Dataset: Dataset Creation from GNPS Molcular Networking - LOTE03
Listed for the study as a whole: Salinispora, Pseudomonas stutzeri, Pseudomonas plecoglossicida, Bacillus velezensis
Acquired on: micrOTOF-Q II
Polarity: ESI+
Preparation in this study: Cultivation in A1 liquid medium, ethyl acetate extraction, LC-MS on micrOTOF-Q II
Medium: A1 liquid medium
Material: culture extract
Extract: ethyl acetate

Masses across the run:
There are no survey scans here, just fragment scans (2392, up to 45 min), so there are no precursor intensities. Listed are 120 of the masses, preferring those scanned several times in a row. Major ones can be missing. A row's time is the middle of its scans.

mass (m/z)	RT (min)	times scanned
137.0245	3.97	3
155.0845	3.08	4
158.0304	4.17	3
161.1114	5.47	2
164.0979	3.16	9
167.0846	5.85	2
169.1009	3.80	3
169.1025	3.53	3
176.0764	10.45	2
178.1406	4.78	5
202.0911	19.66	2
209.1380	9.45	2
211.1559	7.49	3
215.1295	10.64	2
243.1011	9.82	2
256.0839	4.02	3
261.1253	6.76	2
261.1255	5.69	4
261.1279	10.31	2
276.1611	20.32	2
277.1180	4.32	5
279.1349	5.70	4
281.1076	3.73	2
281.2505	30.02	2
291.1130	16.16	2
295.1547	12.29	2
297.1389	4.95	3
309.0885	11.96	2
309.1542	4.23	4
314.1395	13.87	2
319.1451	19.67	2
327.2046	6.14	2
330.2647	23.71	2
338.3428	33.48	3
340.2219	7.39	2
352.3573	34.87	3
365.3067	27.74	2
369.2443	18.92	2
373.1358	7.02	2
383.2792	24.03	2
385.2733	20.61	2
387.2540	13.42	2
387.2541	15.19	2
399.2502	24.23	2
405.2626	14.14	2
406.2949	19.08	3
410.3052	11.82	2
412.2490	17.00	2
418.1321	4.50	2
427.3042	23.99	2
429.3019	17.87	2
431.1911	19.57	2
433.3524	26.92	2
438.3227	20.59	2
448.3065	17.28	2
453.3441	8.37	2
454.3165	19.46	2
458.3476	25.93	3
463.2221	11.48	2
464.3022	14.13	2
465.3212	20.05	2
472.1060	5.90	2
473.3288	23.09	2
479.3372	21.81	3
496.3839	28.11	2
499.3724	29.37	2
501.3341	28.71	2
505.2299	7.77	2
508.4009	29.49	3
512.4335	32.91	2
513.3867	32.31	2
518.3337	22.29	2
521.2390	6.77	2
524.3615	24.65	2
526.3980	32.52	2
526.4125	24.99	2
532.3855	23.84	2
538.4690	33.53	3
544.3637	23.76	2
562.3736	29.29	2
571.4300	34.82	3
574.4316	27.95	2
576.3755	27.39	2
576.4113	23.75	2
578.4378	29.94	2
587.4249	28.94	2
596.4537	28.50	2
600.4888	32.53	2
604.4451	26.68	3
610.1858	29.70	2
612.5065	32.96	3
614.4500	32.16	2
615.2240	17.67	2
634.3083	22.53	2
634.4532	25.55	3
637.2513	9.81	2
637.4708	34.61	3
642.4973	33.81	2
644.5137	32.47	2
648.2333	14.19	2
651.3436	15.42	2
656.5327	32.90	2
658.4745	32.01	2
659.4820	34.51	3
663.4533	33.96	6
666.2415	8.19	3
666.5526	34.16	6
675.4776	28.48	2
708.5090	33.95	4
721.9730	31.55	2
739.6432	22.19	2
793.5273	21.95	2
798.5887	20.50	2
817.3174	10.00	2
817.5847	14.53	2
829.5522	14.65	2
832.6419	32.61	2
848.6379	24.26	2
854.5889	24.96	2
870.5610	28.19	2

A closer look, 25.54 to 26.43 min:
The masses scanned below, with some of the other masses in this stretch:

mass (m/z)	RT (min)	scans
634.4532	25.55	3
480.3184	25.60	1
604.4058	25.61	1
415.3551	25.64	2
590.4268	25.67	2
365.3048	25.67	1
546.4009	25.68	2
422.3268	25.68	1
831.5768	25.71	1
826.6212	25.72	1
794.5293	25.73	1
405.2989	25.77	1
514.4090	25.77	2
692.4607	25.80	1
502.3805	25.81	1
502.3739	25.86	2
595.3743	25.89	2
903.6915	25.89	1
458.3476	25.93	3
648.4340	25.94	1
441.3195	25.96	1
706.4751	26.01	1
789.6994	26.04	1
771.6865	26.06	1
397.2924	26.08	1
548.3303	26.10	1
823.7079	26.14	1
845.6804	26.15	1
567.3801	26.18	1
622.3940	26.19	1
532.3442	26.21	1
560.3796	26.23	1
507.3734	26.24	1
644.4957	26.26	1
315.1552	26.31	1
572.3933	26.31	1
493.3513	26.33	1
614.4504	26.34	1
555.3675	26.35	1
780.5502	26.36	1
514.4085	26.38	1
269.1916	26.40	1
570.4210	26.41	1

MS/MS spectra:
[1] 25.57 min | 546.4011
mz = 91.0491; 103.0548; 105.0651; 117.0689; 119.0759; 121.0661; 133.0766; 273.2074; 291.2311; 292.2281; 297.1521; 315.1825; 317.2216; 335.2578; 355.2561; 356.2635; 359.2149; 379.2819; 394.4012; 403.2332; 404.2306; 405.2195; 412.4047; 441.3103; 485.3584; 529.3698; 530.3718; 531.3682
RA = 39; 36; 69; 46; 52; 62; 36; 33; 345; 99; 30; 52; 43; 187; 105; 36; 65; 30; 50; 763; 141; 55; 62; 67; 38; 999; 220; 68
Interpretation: Tentative composition C29H56NO8+. The call may need more than this one scan.

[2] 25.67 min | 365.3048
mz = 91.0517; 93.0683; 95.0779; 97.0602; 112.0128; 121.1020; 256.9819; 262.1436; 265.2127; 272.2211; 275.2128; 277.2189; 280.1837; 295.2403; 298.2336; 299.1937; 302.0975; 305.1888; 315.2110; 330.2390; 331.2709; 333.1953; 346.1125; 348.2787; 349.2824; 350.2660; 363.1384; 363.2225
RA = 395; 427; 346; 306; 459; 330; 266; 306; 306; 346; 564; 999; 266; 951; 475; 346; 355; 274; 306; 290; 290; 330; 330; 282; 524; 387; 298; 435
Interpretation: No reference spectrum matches. No confident formula. Losses from the precursor: NH3 to 348.2787. Fragments with one fitting formula: 121.1020 C9H13+.

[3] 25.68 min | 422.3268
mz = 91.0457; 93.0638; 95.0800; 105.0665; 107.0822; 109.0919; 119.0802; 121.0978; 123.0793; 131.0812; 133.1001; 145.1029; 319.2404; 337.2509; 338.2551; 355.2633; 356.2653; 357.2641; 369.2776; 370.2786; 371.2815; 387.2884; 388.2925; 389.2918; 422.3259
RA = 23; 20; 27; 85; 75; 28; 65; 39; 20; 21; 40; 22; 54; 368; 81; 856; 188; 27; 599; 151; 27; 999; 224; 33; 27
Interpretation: C25H44NO4+; most likely C25H40O4 as [M+NH4]+. No structure assigned. Estimated probability 0.97. Class: Steroids and steroid derivatives.
Possible structures for C25H40O4 [M+NH4]+ (probability):
COC(=O)CCC(C)C1CCC2C3CCC4CC(=O)CCC4(C)C3CC(O)C12C, p=24%
7b-Hydroxy-3-oxo-5b-cholan-24-oate, COC(=O)CCC(C)C1CCC2C3C(O)CC4CC(=O)CCC4(C)C3CCC12C, p=9%
COC(=O)CCC(C)C1CCC2C3CCC4CC(O)CCC4(C)C3C3OC3C12C, p=8%
COC(=O)CCC(C)C1CCC2C3CCC4CC(O)CCC4(C)C34OC4CC12C, p=6%
something else, p=53%
Peaks:
422.3259 = C25H44NO4+ precursor
387.2884 = C25H39O3+ (loss of H2O + NH3)
369.2776 = C25H37O2+ (loss of 2 H2O + NH3)
355.2633 = C24H35O2+
337.2509 = C24H33O+
319.2404 = C24H31+

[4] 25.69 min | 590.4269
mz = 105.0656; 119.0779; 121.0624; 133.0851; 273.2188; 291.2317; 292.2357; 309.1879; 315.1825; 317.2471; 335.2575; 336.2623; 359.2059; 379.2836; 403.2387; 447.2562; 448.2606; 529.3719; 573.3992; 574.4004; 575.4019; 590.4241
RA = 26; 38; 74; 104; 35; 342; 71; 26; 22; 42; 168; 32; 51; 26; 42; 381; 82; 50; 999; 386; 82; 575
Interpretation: Tentative composition C31H60NO9+. The call may need more than this one scan. Estimated probability 0.65.
Possible structures for C31H56O9 [M+NH4]+ (probability):
CCCCCCCCCc1ccc(OCCOCCOCCOCCOCCOCCOCCOCCO)cc1, p=29%
something else, p=71%
Peaks:
590.4241 = C31H60NO9+ precursor
573.3992 = C31H57O9+ (loss of NH3)
529.3719 = C29H53O8+ (loss of C2H7NO)
359.2059 = C18H31O7+
317.2471 = C21H33O2+
291.2317 = C19H31O2+

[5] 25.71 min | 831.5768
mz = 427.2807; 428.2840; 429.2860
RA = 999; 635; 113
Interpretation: Appears at about the same time as scan 3, and together they fit one molecule, C25H40O4, as [M+NH4]+ there and [2M+Na]+ here. So this ion is probably C50H80NaO8+.
Peaks:
427.2807 = C25H40NaO4+

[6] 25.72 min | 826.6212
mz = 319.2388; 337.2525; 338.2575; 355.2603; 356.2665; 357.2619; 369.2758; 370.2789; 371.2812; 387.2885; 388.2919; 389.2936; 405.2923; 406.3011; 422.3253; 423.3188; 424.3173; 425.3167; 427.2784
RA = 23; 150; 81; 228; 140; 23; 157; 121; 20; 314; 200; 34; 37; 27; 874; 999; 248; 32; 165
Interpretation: Appears at about the same time as scan 3, and together they fit one molecule, C25H40O4, as [M+NH4]+ there and [2M+NH4]+ here. The ion is then C50H84NO8+.
Peaks:
424.3173 = C25H44O5+•
422.3253 = C25H44NO4+
387.2885 = C25H39O3+
337.2525 = C24H33O+

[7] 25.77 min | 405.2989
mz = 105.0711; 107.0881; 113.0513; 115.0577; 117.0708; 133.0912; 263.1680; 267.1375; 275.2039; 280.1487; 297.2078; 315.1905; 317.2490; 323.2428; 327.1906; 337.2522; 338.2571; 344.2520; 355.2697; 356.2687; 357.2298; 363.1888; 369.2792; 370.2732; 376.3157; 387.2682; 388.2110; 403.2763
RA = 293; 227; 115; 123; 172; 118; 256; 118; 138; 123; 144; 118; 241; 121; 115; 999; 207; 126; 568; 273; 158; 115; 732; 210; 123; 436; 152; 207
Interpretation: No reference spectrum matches. No confident formula. Losses from the precursor: 2 H2O to 369.2792. Fragments with one fitting formula: 117.0708 C9H9+, 105.0711 C8H9+.

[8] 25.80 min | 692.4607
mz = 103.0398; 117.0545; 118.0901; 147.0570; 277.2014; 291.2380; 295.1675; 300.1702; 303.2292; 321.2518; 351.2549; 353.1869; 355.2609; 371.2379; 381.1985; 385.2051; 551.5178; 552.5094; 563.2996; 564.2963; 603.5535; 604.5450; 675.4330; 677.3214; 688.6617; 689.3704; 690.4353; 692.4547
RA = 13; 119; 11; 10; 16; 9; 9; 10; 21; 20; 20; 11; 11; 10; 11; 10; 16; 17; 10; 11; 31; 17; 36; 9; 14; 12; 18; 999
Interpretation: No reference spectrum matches. No confident formula. Losses from the precursor: NH3 to 675.4330. Fragments with one fitting formula: 117.0545 C5H9O3+, 103.0398 C4H7O3+.

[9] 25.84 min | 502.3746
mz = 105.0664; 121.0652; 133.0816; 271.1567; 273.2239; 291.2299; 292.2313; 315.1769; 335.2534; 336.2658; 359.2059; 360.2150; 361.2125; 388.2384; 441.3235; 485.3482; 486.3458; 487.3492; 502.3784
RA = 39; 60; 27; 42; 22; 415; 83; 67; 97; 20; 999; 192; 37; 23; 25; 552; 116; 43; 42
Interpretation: C27H52NO7+; most likely C27H48O7 as [M+NH4]+. No structure assigned. Estimated probability 0.95.
Possible structures for C27H48O7 [M+NH4]+ (probability):
CCCCCCC(C)(C)c1ccc(OCCOCCOCCOCCOCCOCCO)cc1, p=16%
CCCCCCCCCc1ccc(OCCOCCOCCOCCOCCOCCO)cc1, p=4%
something else, p=80%
Peaks:
502.3784 = C27H52NO7+ precursor
486.3458 = C26H48NO7+ (loss of CH4)
485.3482 = C27H49O7+ (loss of NH3)
359.2059 = C18H31O7+
121.0652 = C8H9O+

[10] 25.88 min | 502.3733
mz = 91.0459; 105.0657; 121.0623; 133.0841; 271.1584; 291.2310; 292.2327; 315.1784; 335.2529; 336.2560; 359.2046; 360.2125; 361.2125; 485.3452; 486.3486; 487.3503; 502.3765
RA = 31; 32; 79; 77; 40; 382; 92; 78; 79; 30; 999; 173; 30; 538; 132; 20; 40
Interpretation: C27H52NO7+; most likely C27H48O7 as [M+NH4]+. No structure assigned. Estimated probability 0.95.
Possible structures for C27H48O7 [M+NH4]+ (probability):
CCCCCCC(C)(C)c1ccc(OCCOCCOCCOCCOCCOCCO)cc1, p=16%
CCCCCCCCCc1ccc(OCCOCCOCCOCCOCCOCCO)cc1, p=4%
something else, p=80%
Peaks:
502.3765 = C27H52NO7+ precursor
485.3452 = C27H49O7+ (loss of NH3)
359.2046 = C18H31O7+
315.1784 = C16H27O6+

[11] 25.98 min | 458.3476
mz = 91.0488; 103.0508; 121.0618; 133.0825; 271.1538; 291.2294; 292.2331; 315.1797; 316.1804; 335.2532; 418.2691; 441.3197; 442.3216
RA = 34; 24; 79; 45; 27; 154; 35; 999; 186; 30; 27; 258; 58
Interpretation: C25H48NO6+; most likely C25H44O6 as [M+NH4]+. No structure assigned. Estimated probability 0.93.
Possible structures for C25H44O6 [M+NH4]+ (probability):
CCCCCCC(C)(C)c1ccc(OCCOCCOCCOCCOCCO)cc1, p=26%
CCCCCCCCCc1ccc(OCCOCCOCCOCCOCCO)cc1, p=11%
CCCCCC(C)(CC)c1ccc(OCCOCCOCCOCCOCCO)cc1, p=4%
something else, p=59%
Peaks:
441.3197 = C25H45O6+ (loss of NH3)
315.1797 = C16H27O6+

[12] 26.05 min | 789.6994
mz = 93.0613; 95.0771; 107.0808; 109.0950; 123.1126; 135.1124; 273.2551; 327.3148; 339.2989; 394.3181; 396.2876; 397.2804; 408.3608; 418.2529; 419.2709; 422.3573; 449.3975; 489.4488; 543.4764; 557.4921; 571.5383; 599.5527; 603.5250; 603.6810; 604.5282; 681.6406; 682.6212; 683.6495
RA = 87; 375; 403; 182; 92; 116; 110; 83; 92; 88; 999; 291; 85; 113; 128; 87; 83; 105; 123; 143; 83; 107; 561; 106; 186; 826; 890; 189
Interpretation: Tentative composition C50H93O6+.

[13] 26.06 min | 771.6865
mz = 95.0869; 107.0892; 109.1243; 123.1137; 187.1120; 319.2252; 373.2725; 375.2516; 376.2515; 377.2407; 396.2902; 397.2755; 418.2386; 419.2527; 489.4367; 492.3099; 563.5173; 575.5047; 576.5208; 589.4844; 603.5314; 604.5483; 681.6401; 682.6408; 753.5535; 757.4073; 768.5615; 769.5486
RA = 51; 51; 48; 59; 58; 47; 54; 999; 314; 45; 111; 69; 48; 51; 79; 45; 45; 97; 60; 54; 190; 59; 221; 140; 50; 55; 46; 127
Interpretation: Tentative composition C50H91O5+.
Peaks:
682.6408 = C50H82+•
681.6401 = C43H85O5+ (loss of C7H6)
603.5314 = C39H71O4+
589.4844 = C37H65O5+
575.5047 = C37H67O4+
397.2755 = C26H37O3+
396.2902 = C23H40O5+•
375.2516 = C23H35O4+
373.2725 = C24H37O3+
319.2252 = C20H31O3+
187.1120 = C13H15O+

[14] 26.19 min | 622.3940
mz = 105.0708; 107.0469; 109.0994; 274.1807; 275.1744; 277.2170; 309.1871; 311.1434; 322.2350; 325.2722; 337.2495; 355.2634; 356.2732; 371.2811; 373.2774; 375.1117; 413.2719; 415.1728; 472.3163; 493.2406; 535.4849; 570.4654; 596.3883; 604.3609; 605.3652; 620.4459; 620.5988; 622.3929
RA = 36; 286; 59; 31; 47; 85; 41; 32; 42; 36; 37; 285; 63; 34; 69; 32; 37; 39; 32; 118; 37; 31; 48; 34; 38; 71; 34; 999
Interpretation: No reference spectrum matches. No confident formula. Losses from the precursor: NH3 to 605.3652. Fragments with one fitting formula: 105.0708 C8H9+.

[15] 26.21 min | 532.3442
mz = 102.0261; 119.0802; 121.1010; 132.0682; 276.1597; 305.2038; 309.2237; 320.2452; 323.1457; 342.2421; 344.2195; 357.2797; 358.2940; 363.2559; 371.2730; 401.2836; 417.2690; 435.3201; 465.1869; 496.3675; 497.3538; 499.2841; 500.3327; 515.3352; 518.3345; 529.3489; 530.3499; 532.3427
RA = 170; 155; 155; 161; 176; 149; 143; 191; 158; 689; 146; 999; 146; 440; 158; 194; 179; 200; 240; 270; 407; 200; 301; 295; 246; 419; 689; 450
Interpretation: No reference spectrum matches. No confident formula. Losses from the precursor: HCl to 496.3675. Fragments with one fitting formula: 121.1010 C9H13+.

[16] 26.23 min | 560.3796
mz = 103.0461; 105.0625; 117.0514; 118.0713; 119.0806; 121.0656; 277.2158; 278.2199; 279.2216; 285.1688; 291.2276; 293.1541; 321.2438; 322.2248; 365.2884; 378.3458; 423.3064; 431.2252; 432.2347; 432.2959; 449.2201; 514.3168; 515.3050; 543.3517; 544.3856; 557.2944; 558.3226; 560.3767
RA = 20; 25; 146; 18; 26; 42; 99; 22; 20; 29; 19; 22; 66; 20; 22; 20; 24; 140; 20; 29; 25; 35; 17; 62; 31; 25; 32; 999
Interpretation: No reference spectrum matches. No confident formula. Losses from the precursor: NH3 to 543.3517. Fragments with one fitting formula: 121.0656 C8H9O+, 119.0806 C4H11N2O2+.

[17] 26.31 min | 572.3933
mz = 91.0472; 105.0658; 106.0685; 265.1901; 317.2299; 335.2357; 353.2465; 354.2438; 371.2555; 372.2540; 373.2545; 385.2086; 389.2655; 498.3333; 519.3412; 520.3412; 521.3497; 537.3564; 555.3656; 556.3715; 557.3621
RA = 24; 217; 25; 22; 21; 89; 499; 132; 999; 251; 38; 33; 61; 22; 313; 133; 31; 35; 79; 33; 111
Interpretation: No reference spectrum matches. Ranked ion formulas (unconfirmed): C30H50N7O4+, score 0.08. Fragments with one fitting formula: 105.0658 C3H9N2O2+.

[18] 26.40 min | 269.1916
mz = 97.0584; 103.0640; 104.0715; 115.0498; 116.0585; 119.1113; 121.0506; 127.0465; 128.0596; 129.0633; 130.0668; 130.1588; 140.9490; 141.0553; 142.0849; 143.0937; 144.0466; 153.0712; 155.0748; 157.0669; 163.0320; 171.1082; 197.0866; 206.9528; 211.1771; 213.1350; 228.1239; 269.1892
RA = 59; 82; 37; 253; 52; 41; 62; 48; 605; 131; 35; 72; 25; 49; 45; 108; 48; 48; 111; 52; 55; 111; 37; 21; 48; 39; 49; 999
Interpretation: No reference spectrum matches. No confident formula.

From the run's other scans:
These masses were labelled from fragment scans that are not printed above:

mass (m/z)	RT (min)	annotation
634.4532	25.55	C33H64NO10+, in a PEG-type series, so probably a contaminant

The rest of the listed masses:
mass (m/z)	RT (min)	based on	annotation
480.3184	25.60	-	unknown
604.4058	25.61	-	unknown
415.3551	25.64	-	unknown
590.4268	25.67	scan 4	tentatively C31H60NO9+, in a PEG-type series, so probably a contaminant
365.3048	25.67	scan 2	unknown
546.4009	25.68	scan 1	tentatively C29H56NO8+, in a PEG-type series, so probably a contaminant
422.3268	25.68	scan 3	probably C25H40O4 [M+NH4]+
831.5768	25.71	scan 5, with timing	probably [2M+Na]+ of the molecule that gives 422.3268 (C25H40O4)
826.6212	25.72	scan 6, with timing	probably [2M+NH4]+ of the molecule that gives 422.3268 (C25H40O4)
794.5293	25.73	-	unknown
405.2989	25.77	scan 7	unknown
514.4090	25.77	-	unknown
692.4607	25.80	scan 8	unknown
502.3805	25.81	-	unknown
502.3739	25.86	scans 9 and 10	probably C27H48O7 [M+NH4]+, in a PEG-type series, so probably a contaminant
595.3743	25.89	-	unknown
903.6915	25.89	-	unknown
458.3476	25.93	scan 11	probably C25H44O6 [M+NH4]+, in a PEG-type series, so probably a contaminant
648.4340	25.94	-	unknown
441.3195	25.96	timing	probably [M+H]+ of the molecule that gives 458.3476 (C25H44O6), in a PEG-type series, so probably a contaminant
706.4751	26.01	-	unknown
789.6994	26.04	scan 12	tentatively C50H93O6+
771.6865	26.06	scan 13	tentatively C50H91O5+
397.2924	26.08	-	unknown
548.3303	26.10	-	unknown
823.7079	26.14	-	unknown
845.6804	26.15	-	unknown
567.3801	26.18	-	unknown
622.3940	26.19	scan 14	unknown
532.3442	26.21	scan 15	unknown
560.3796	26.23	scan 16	unknown
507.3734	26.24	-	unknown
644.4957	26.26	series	probably an ethoxylated polymer, in a series with steps of C2H4O
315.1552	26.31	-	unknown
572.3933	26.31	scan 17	unknown
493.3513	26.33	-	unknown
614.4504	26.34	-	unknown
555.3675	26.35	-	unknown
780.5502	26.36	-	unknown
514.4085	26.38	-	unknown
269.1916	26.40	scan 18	unknown
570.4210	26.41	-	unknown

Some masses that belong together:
- At 25.68 min, 3 masses probably come from one molecule, C25H40O4: 422.3268 [M+NH4]+, 831.5768 [2M+Na]+ and 826.6212 [2M+NH4]+.
- At 25.93 min, 2 masses probably come from one molecule, C25H44O6, in a PEG-type series, so probably a contaminant: 458.3476 [M+NH4]+ and 441.3195 [M+H]+.